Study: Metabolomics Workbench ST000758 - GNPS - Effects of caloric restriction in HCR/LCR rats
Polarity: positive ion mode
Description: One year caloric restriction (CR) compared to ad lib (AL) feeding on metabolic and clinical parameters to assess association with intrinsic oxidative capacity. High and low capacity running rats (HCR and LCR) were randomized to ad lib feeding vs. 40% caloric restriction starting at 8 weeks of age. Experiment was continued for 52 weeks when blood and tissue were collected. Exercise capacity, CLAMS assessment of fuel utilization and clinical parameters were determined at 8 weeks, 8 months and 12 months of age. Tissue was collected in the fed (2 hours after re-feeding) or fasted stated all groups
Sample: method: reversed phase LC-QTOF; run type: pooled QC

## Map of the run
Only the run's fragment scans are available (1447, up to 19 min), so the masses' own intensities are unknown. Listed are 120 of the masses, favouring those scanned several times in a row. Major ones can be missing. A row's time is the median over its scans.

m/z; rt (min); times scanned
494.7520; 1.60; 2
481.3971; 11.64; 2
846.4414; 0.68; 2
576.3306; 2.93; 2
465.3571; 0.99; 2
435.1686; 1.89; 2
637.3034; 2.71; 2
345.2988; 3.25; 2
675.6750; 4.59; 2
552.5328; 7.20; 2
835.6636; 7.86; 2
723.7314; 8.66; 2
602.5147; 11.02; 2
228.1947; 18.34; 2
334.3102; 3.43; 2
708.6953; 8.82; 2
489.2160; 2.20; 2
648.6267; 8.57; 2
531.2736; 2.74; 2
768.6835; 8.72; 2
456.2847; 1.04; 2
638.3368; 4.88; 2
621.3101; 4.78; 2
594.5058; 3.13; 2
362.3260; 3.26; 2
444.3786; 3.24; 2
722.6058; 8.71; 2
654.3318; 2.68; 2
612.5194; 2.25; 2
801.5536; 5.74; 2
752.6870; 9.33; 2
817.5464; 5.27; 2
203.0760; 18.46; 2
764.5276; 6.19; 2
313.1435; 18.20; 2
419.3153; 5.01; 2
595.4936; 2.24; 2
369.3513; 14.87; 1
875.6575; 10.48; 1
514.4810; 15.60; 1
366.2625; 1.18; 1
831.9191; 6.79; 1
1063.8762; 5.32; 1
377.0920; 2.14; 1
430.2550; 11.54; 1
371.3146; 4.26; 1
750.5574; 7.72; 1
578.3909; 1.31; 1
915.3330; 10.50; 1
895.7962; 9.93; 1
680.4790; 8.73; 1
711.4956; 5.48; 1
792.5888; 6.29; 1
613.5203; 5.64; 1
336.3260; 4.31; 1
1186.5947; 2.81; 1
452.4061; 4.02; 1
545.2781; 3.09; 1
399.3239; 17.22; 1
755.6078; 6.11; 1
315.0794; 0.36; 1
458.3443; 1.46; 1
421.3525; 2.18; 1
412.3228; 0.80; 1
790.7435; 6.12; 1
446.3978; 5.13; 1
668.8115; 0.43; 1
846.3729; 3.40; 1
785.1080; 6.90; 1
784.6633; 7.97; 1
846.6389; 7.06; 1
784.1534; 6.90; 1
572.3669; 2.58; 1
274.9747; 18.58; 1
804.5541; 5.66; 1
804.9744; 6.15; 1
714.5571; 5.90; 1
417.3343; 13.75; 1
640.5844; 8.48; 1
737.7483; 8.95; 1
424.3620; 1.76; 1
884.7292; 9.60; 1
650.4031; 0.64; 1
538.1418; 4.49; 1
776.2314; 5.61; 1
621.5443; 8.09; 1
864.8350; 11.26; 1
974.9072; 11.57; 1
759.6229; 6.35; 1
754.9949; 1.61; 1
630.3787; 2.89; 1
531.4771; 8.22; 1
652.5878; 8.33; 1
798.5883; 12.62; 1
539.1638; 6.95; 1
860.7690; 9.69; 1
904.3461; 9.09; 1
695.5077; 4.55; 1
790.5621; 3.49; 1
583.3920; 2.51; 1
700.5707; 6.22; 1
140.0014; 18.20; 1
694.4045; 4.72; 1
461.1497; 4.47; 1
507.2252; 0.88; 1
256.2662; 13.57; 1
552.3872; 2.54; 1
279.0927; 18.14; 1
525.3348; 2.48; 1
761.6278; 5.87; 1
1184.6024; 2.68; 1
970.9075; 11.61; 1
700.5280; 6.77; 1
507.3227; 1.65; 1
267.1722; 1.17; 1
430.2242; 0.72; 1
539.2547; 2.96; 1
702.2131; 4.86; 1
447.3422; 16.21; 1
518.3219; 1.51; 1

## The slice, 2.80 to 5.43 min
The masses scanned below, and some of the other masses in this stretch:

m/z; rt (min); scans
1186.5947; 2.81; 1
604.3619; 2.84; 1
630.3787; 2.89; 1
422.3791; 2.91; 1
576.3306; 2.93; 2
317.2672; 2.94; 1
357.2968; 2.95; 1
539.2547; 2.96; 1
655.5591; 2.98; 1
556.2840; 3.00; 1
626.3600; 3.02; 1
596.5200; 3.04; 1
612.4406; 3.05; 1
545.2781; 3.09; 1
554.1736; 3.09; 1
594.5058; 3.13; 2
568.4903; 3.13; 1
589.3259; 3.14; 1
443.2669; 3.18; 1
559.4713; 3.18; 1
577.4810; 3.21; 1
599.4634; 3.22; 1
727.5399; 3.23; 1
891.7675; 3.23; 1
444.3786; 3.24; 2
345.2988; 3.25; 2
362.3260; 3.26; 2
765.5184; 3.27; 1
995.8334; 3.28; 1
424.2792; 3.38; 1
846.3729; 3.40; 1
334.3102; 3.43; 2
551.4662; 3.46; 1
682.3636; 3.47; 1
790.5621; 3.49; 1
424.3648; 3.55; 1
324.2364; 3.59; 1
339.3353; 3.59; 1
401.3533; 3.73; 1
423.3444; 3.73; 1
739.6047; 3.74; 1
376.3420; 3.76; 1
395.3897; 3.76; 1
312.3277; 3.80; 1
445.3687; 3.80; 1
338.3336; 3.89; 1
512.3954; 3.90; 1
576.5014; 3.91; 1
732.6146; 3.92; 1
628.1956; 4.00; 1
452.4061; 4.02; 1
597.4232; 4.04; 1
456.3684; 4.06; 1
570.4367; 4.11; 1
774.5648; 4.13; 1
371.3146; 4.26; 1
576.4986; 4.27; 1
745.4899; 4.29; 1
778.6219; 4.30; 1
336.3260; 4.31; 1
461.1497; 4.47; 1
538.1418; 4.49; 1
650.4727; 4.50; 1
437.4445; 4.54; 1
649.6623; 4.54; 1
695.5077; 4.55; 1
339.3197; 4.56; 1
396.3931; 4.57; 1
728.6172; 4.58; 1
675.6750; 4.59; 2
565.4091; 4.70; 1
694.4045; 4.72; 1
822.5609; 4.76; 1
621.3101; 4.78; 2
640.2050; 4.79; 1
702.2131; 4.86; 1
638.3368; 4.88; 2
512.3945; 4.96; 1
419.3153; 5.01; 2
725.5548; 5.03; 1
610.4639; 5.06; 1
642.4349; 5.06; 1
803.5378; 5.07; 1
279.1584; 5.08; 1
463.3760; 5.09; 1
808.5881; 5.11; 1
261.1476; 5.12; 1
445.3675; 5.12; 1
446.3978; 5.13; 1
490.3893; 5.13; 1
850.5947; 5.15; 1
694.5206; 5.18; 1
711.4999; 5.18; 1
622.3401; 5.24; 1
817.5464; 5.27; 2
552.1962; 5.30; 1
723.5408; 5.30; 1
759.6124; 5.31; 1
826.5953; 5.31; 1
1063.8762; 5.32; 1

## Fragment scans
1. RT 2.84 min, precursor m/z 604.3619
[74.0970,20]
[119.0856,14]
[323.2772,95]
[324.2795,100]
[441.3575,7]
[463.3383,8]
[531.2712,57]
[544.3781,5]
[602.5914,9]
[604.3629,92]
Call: Low-mass fragments fit 119.0856 C9H11+, 74.0970 C4H12N+. Formula: undetermined. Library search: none.

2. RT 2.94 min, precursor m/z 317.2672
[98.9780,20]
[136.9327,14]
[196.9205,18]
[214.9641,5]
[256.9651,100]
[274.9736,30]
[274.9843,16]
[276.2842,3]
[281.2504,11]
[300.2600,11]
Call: Likely formula C18H36O4 ([M+H]+, ion C18H37O4+). Much of the strong signal is not assigned to this ion.

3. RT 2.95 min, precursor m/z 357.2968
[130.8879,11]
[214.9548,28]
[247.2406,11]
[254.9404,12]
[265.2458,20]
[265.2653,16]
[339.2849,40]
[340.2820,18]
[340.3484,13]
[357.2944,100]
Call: Formula: undetermined. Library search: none.

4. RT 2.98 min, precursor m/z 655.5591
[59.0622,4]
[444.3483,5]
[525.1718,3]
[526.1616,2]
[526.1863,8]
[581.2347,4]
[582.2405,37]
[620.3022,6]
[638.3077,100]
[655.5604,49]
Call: Best ion formula, uncertain: C38H75N2O6+. This ion alone may not settle the call. Much of the strong signal is not assigned to this ion.

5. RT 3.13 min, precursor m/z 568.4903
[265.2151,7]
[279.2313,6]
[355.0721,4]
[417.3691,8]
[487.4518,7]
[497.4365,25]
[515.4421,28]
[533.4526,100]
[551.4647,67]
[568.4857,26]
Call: Best ion formula, uncertain: C34H66NO5+. A better scan would help confirm this.

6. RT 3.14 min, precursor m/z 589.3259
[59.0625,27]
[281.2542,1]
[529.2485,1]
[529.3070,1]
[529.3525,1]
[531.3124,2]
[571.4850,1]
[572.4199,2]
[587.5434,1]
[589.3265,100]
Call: Best ion formula, uncertain: C35H45N2O6+. This ion alone may not settle the call.

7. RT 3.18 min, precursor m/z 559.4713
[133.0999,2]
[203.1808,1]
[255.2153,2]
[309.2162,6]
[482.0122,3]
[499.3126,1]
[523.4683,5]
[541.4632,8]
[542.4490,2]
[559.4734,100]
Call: Best ion formula, uncertain: C36H63O4+.

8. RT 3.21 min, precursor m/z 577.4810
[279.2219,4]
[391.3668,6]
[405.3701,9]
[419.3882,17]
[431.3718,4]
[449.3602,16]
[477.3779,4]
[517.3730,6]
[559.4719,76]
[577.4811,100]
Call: Best ion formula, uncertain: C36H65O5+.
Candidates for C36H64O5 [M+H]+, with the chance of each: CC1CC(C)(C)C2CCC3(C)C(CCC4C5(C)CCC(C(C)C(O)CC(O)C(O)C(O)CO)C5CCC43C)C2(C)C1 15%; none of these 85%
Assigned peaks: m/z 577.4811 C36H65O5+ precursor; m/z 559.4719 C36H63O4+ (H2O lost); m/z 431.3718 C25H51O5+ (C11H14 lost); m/z 419.3882 C28H51O2+ (C8H14O3 lost)

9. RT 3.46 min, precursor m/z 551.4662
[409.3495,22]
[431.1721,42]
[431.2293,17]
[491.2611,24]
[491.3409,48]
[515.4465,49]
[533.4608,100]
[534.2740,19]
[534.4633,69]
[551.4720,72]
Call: Mass differences fit 2 H2O to 515.4465. Ranked ion formulas (unconfirmed): C34H63O5+ 0.21. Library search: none.

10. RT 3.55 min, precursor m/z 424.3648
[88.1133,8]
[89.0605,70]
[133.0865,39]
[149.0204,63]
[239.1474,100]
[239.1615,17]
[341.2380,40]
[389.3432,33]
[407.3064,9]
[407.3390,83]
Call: Mass differences fit NH3 to 407.3390. Low-mass fragments fit 133.0865 C6H13O3+, 89.0605 C4H9O2+, 88.1133 C5H14N+. Possible markers: 133.0865 (polyethylene glycol unit), 89.0605 (polyethylene glycol unit). Formula: undetermined. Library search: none.

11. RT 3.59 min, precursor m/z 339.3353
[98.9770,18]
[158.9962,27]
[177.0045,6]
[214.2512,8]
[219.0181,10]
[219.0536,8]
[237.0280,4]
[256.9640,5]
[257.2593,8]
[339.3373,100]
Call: Composition C21H43N2O+; not identified further.

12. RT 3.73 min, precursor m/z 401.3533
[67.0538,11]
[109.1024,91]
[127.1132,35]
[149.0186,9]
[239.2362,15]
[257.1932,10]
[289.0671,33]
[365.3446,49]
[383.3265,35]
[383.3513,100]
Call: Low-mass fragments fit 109.1024 C8H13+, 67.0538 C5H7+. Formula: undetermined. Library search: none.

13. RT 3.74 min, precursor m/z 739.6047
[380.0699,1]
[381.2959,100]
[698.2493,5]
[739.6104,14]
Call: Composition C42H84NaO8+; not identified further. A better scan would help confirm this.
Assigned peaks: m/z 739.6104 C42H84NaO8+ precursor; m/z 381.2959 C21H42NaO4+

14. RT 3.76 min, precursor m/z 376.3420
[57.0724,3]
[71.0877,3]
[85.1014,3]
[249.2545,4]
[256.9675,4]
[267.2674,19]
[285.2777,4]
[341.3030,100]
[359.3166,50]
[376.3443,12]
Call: Composition C21H46NO4+; not identified further. This ion alone may not settle the call.

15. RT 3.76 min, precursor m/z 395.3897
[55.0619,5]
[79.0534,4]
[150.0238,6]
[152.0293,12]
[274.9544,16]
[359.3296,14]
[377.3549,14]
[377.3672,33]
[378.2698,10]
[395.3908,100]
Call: Best ion formula, uncertain: C26H51O2+. A better scan would help confirm this.

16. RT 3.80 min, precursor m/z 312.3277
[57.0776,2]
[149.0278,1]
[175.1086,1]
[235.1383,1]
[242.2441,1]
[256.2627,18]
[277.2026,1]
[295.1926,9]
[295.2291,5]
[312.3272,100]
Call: Best ion formula, uncertain: C20H42NO+. A better scan would help confirm this.
Assigned peaks: m/z 312.3272 C20H42NO+ precursor; m/z 256.2627 C16H34NO+ (C4H8 lost)

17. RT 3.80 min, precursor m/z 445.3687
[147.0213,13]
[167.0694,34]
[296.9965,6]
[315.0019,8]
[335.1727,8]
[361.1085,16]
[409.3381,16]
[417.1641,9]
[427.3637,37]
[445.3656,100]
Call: Best ion formula, uncertain: C29H49O3+. A better scan would help confirm this.

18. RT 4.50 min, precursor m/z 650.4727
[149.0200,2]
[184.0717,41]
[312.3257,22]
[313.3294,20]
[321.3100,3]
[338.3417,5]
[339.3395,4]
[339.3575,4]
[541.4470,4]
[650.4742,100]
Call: Best ion formula, uncertain: C34H69NO8P+. A better scan would help confirm this.

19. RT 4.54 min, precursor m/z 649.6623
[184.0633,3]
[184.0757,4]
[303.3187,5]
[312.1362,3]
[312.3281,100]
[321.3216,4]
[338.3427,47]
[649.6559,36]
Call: [M+H]+ of C42H84N2O2; probably N-[1-(icosanoylamino)ethyl]icosanamide, CCCCCCCCCCCCCCCCCCCC(=O)NC(C)NC(=O)CCCCCCCCCCCCCCCCCCC or a near isomer.
Assigned peaks: m/z 649.6559 C42H85N2O2+ precursor; m/z 338.3427 C22H44NO+; m/z 312.3281 C20H42NO+

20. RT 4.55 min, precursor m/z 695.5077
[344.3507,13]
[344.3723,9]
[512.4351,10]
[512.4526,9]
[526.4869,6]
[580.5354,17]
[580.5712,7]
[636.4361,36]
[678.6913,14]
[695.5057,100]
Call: Probably SM 32:2;O2, C37H73N2O6P, as [M+Na]+.
Assigned peaks: m/z 695.5057 C37H73N2NaO6P+ precursor; m/z 636.4361 C34H64NNaO6P+ (C3H9N lost); m/z 344.3507 C21H46NO2+

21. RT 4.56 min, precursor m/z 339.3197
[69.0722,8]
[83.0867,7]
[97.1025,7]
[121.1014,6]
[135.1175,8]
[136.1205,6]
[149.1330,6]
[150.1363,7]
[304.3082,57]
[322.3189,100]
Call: Low-mass fragments fit 135.1175 C10H15+, 121.1014 C9H13+, 83.0867 C6H11+. Formula: undetermined. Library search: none.

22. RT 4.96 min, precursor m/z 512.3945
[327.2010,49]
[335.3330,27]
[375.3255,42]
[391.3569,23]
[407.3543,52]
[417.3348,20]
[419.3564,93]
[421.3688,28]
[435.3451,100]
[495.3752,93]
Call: Best ion formula, uncertain: C29H54NO6+.
Assigned peaks: m/z 435.3451 C27H47O4+ (C2H7NO2 lost); m/z 421.3688 C27H49O3+ (C2H5NO3 lost); m/z 417.3348 C27H45O3+; m/z 407.3543 C26H47O3+ (C3H7NO3 lost); m/z 391.3569 C26H47O2+ (C3H7NO4 lost); m/z 375.3255 C25H43O2+ (C4H11NO4 lost); m/z 335.3330 C23H43O+ (C6H11NO5 lost)

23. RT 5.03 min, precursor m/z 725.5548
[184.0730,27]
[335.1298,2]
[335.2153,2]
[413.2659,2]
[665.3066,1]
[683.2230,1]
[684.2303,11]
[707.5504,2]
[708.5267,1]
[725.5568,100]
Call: Likely formula C41H77N2O6P ([M+H]+, ion C41H78N2O6P+).
Assigned peaks: m/z 725.5568 C41H78N2O6P+ precursor; m/z 707.5504 C41H76N2O5P+ (H2O lost); m/z 184.0730 C5H15NO4P+

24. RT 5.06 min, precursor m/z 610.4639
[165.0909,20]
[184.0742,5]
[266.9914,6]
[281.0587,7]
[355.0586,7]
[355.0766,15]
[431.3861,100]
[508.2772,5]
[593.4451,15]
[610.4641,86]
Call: Composition C35H64NO7+; not identified further. A better scan would help confirm this.

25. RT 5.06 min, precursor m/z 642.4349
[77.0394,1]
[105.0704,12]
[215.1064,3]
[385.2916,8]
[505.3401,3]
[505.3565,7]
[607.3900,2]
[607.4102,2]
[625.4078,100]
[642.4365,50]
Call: Best ion formula, uncertain: C38H60NO7+.
Candidates for C38H56O7 [M+NH4]+, with the chance of each: CCCCCCCCCCCCCCCC(=O)OCC(O)C1OC(c2ccc(C)cc2)OC2COC(c3ccc(C)cc3)OC21 (in silico) 10%; none of these 90%
Assigned peaks: m/z 642.4365 C38H60NO7+ precursor; m/z 625.4078 C38H57O7+ (NH3 lost); m/z 105.0704 C8H9+

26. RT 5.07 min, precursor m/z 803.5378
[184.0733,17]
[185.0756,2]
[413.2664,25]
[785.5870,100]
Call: Best ion formula, uncertain: C46H77NO8P+. What was isolated is the M+1 isotope of that ion.

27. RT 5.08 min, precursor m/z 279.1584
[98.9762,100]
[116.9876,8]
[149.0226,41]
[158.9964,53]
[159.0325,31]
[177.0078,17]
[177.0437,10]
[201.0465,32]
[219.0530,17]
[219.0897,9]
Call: Likely calcium adduct ion: CaC10H27N2O4+.

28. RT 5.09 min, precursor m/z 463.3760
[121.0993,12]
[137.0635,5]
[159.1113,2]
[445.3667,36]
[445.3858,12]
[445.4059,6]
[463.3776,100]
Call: Best ion formula, uncertain: C29H51O4+. A better scan would help confirm this.
Candidates for C29H50O4 [M+H]+, with the chance of each: Alpha-Tocospiro A, CC(=O)C1(O)C(C)=C(C)C(=O)C12CCC(C)(CCCC(C)CCCC(C)CCCC(C)C)O2 12%; CC(=O)C12OC(C)(CCCC(C)CCCC(C)CCCC(C)C)CCC1(O)C(=O)C(C)=C2C 6%; CC1=C(C)C(=O)C2(CCC(C)(CCCC(C)CCCC(C)CCCC(C)C)O2)C(C)(O)C1=O 3%; none of these 79%
Assigned peaks: m/z 463.3776 C29H51O4+ precursor; m/z 445.3667 C29H49O3+ (H2O lost)

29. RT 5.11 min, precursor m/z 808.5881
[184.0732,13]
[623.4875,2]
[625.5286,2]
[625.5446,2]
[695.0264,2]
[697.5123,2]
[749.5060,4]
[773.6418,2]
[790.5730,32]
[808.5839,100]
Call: Likely formula C46H82NO8P ([M+H]+, ion C46H83NO8P+). Class: Glycerophospholipids.
Assigned peaks: m/z 808.5839 C46H83NO8P+ precursor; m/z 790.5730 C46H81NO7P+ (H2O lost); m/z 184.0732 C5H15NO4P+

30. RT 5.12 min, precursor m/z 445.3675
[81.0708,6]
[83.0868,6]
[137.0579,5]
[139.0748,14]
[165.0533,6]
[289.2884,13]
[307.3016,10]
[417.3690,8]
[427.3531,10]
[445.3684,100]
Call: Best ion formula, uncertain: C29H49O3+. A better scan would help confirm this.

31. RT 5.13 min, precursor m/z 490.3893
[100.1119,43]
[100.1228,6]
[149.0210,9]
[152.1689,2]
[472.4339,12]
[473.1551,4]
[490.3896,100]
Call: Best ion formula, uncertain: C30H52NO4+.
Assigned peaks: m/z 490.3896 C30H52NO4+ precursor; m/z 100.1119 C6H14N+

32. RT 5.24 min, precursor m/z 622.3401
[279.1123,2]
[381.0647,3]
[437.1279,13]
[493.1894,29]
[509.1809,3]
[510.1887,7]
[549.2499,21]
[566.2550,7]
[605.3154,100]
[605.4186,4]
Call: [M+NH4]+ of C33H50O6P2, probably Bis (2,4-di-tert-butylphenyl) pentaerythritol diphosphite, CC(C)(C)c1ccc(OP2OCC3(CO2)COP(Oc2ccc(C(C)(C)C)cc2C(C)(C)C)OC3)c(C(C)(C)C)c1.
Candidates for C33H50O6P2 [M+NH4]+, with the chance of each: Bis (2,4-di-tert-butylphenyl) pentaerythritol diphosphite, CC(C)(C)c1ccc(OP2OCC3(CO2)COP(Oc2ccc(C(C)(C)C)cc2C(C)(C)C)OC3)c(C(C)(C)C)c1 70%; none of these 30%
Assigned peaks: m/z 605.3154 C33H51O6P2+ (NH3 lost); m/z 493.1894 C25H35O6P2+ (C8H19N lost); m/z 437.1279 C21H27O6P2+ (C12H27N lost)

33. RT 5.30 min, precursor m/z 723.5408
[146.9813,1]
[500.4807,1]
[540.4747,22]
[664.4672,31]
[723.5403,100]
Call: A weak lead: SM 34:2;O2, C39H77N2O6P, [M+Na]+.
Assigned peaks: m/z 723.5403 C39H77N2NaO6P+ precursor; m/z 664.4672 C36H68NNaO6P+ (C3H9N lost); m/z 540.4747 C34H63NNaO2+ (C5H14NO4P lost)

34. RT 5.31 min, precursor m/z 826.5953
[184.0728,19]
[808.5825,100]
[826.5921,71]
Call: Likely formula C46H84NO9P ([M+H]+, ion C46H85NO9P+). Class: Glycerophospholipids.
Assigned peaks: m/z 826.5921 C46H85NO9P+ precursor; m/z 808.5825 C46H83NO8P+ (H2O lost); m/z 184.0728 C5H15NO4P+

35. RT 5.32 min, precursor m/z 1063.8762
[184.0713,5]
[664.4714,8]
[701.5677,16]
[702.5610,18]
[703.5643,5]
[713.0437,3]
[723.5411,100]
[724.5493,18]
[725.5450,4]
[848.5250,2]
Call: Likely formula C63H116NO8P ([M+NH4]+, ion C63H120N2O8P+). Class: Glycerophospholipids.
Assigned peaks: m/z 724.5493 C41H77N2O6P+•; m/z 723.5411 C41H76N2O6P+; m/z 702.5610 C43H77NO4P+; m/z 664.4714 C38H67NO6P+

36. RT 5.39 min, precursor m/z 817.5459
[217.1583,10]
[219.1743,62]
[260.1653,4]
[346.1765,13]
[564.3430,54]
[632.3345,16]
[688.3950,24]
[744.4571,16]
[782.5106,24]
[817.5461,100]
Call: Likely formula C48H69N3O7 ([M+NH4]+, ion C48H73N4O7+). Class: Benzene and substituted derivatives.
Candidates for C48H69N3O7 [M+NH4]+, with the chance of each: CC(C)(C)c1cc(Cn2c(=O)n(Cc3cc(C(C)(C)C)c(O)c(C(C)(C)C)c3)c(=O)n(C(O)c3cc(C(C)(C)C)c(O)c(C(C)(C)C)c3)c2=O)cc(C(C)(C)C)c1O (in silico) 12%; CC(C)(C)c1cc(Cn2c(=O)n(Cc3cc(C(C)(C)C)c(O)c(C(C)(C)C)c3)c(=O)n(Cc3cc(C(C)(C)C)c(O)c(C(C)(C)CO)c3)c2=O)cc(C(C)(C)C)c1O (in silico) 4%; none of these 84%
Assigned peaks: m/z 817.5461 C48H73N4O7+ precursor; m/z 782.5106 C48H68N3O6+ (H2O + NH3 lost); m/z 744.4571 C44H62N3O7+ (C4H11N lost); m/z 688.3950 C40H54N3O7+ (C8H19N lost); m/z 632.3345 C36H46N3O7+ (C12H27N lost); m/z 564.3430 C33H46N3O5+; m/z 346.1765 C18H24N3O4+; m/z 260.1653 C16H22NO2+; m/z 219.1743 C15H23O+; m/z 217.1583 C15H21O+

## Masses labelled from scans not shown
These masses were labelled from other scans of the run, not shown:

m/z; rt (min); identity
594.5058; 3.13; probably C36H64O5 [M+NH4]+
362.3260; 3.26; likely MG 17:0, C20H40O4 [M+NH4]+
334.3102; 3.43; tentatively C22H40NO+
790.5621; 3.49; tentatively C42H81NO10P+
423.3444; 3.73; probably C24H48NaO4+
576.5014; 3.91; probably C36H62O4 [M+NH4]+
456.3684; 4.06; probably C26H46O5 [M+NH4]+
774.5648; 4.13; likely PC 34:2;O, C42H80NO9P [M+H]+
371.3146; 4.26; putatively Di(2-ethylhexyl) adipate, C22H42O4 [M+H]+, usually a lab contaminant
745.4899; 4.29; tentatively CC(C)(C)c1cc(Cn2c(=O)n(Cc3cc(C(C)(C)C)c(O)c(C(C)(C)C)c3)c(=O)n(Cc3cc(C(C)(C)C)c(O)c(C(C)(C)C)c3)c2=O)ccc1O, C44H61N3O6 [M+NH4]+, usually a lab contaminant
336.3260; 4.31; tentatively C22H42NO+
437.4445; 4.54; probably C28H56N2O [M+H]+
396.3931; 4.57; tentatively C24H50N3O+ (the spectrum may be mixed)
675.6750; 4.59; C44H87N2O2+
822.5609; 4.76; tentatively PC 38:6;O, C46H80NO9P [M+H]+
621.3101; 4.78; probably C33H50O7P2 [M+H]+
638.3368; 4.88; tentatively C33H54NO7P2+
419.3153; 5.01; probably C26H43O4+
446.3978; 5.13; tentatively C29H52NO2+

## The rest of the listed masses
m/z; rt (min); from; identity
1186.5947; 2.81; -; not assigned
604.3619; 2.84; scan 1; not assigned
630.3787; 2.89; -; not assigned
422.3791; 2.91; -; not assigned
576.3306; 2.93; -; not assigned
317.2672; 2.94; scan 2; probably C18H36O4 [M+H]+ (the spectrum may be mixed)
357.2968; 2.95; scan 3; not assigned
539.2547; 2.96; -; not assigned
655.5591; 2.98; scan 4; tentatively C38H75N2O6+ (the spectrum may be mixed)
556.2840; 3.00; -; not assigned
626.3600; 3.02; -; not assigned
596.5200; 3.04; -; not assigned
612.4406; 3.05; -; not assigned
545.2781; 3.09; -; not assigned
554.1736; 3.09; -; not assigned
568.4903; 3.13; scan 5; tentatively C34H66NO5+
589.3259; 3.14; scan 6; tentatively C35H45N2O6+
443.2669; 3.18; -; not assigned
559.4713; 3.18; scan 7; tentatively C36H63O4+
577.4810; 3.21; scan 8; tentatively C36H65O5+
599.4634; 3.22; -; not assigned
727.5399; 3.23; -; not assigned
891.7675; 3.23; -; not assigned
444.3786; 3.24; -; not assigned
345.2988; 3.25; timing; probably [M+H]+ of the molecule that gives 362.3260 (likely MG 17:0)
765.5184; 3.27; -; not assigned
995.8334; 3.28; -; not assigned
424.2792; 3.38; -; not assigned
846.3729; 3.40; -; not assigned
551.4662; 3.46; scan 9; not assigned
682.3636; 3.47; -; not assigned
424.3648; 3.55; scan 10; not assigned
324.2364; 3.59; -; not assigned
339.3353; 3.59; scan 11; probably C21H43N2O+
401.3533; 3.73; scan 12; not assigned
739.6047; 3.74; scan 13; probably C42H84NaO8+
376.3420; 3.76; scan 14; probably C21H46NO4+
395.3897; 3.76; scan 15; tentatively C26H51O2+
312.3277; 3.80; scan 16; tentatively C20H42NO+
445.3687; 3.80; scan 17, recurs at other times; tentatively C29H49O3+ (perhaps background, or a peak's tail)
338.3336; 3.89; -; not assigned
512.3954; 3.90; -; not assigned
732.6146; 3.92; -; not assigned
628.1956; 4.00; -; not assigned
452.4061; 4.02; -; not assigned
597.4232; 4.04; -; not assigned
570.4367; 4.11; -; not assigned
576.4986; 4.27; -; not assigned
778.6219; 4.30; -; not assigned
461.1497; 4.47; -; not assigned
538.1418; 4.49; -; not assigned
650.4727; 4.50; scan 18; tentatively C34H69NO8P+
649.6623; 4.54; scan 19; likely N-[1-(icosanoylamino)ethyl]icosanamide or an isomer, C42H84N2O2 [M+H]+
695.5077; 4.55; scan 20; likely SM 32:2;O2, C37H73N2O6P [M+Na]+
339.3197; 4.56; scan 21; not assigned
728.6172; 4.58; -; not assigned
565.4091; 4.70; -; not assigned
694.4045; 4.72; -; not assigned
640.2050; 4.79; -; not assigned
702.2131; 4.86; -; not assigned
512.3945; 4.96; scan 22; tentatively C29H54NO6+
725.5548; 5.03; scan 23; probably C41H77N2O6P [M+H]+
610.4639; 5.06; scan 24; probably C35H64NO7+
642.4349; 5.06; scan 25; tentatively C38H60NO7+
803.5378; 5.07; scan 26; perhaps an isotope peak of C46H77NO8P+
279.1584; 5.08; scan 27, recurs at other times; probably a calcium adduct ion (perhaps background, or a peak's tail)
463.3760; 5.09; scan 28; tentatively C29H51O4+
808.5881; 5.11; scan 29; probably C46H82NO8P [M+H]+
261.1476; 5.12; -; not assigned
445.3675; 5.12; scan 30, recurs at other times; tentatively C29H49O3+ (perhaps background, or a peak's tail)
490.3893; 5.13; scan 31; tentatively C30H52NO4+
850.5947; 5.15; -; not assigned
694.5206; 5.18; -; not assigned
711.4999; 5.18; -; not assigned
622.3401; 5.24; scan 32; likely Bis (2,4-di-tert-butylphenyl) pentaerythritol diphosphite, C33H50O6P2 [M+NH4]+, usually a lab contaminant
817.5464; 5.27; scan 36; probably C48H69N3O7 [M+NH4]+
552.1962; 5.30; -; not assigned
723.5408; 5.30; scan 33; tentatively SM 34:2;O2, C39H77N2O6P [M+Na]+
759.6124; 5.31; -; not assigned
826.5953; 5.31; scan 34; probably C46H84NO9P [M+H]+
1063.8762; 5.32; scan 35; probably C63H116NO8P [M+NH4]+

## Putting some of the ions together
- At 3.26 min, 2 masses probably come from one molecule, likely MG 17:0 (C20H40O4): 362.3260 [M+NH4]+ and 345.2988 [M+H]+.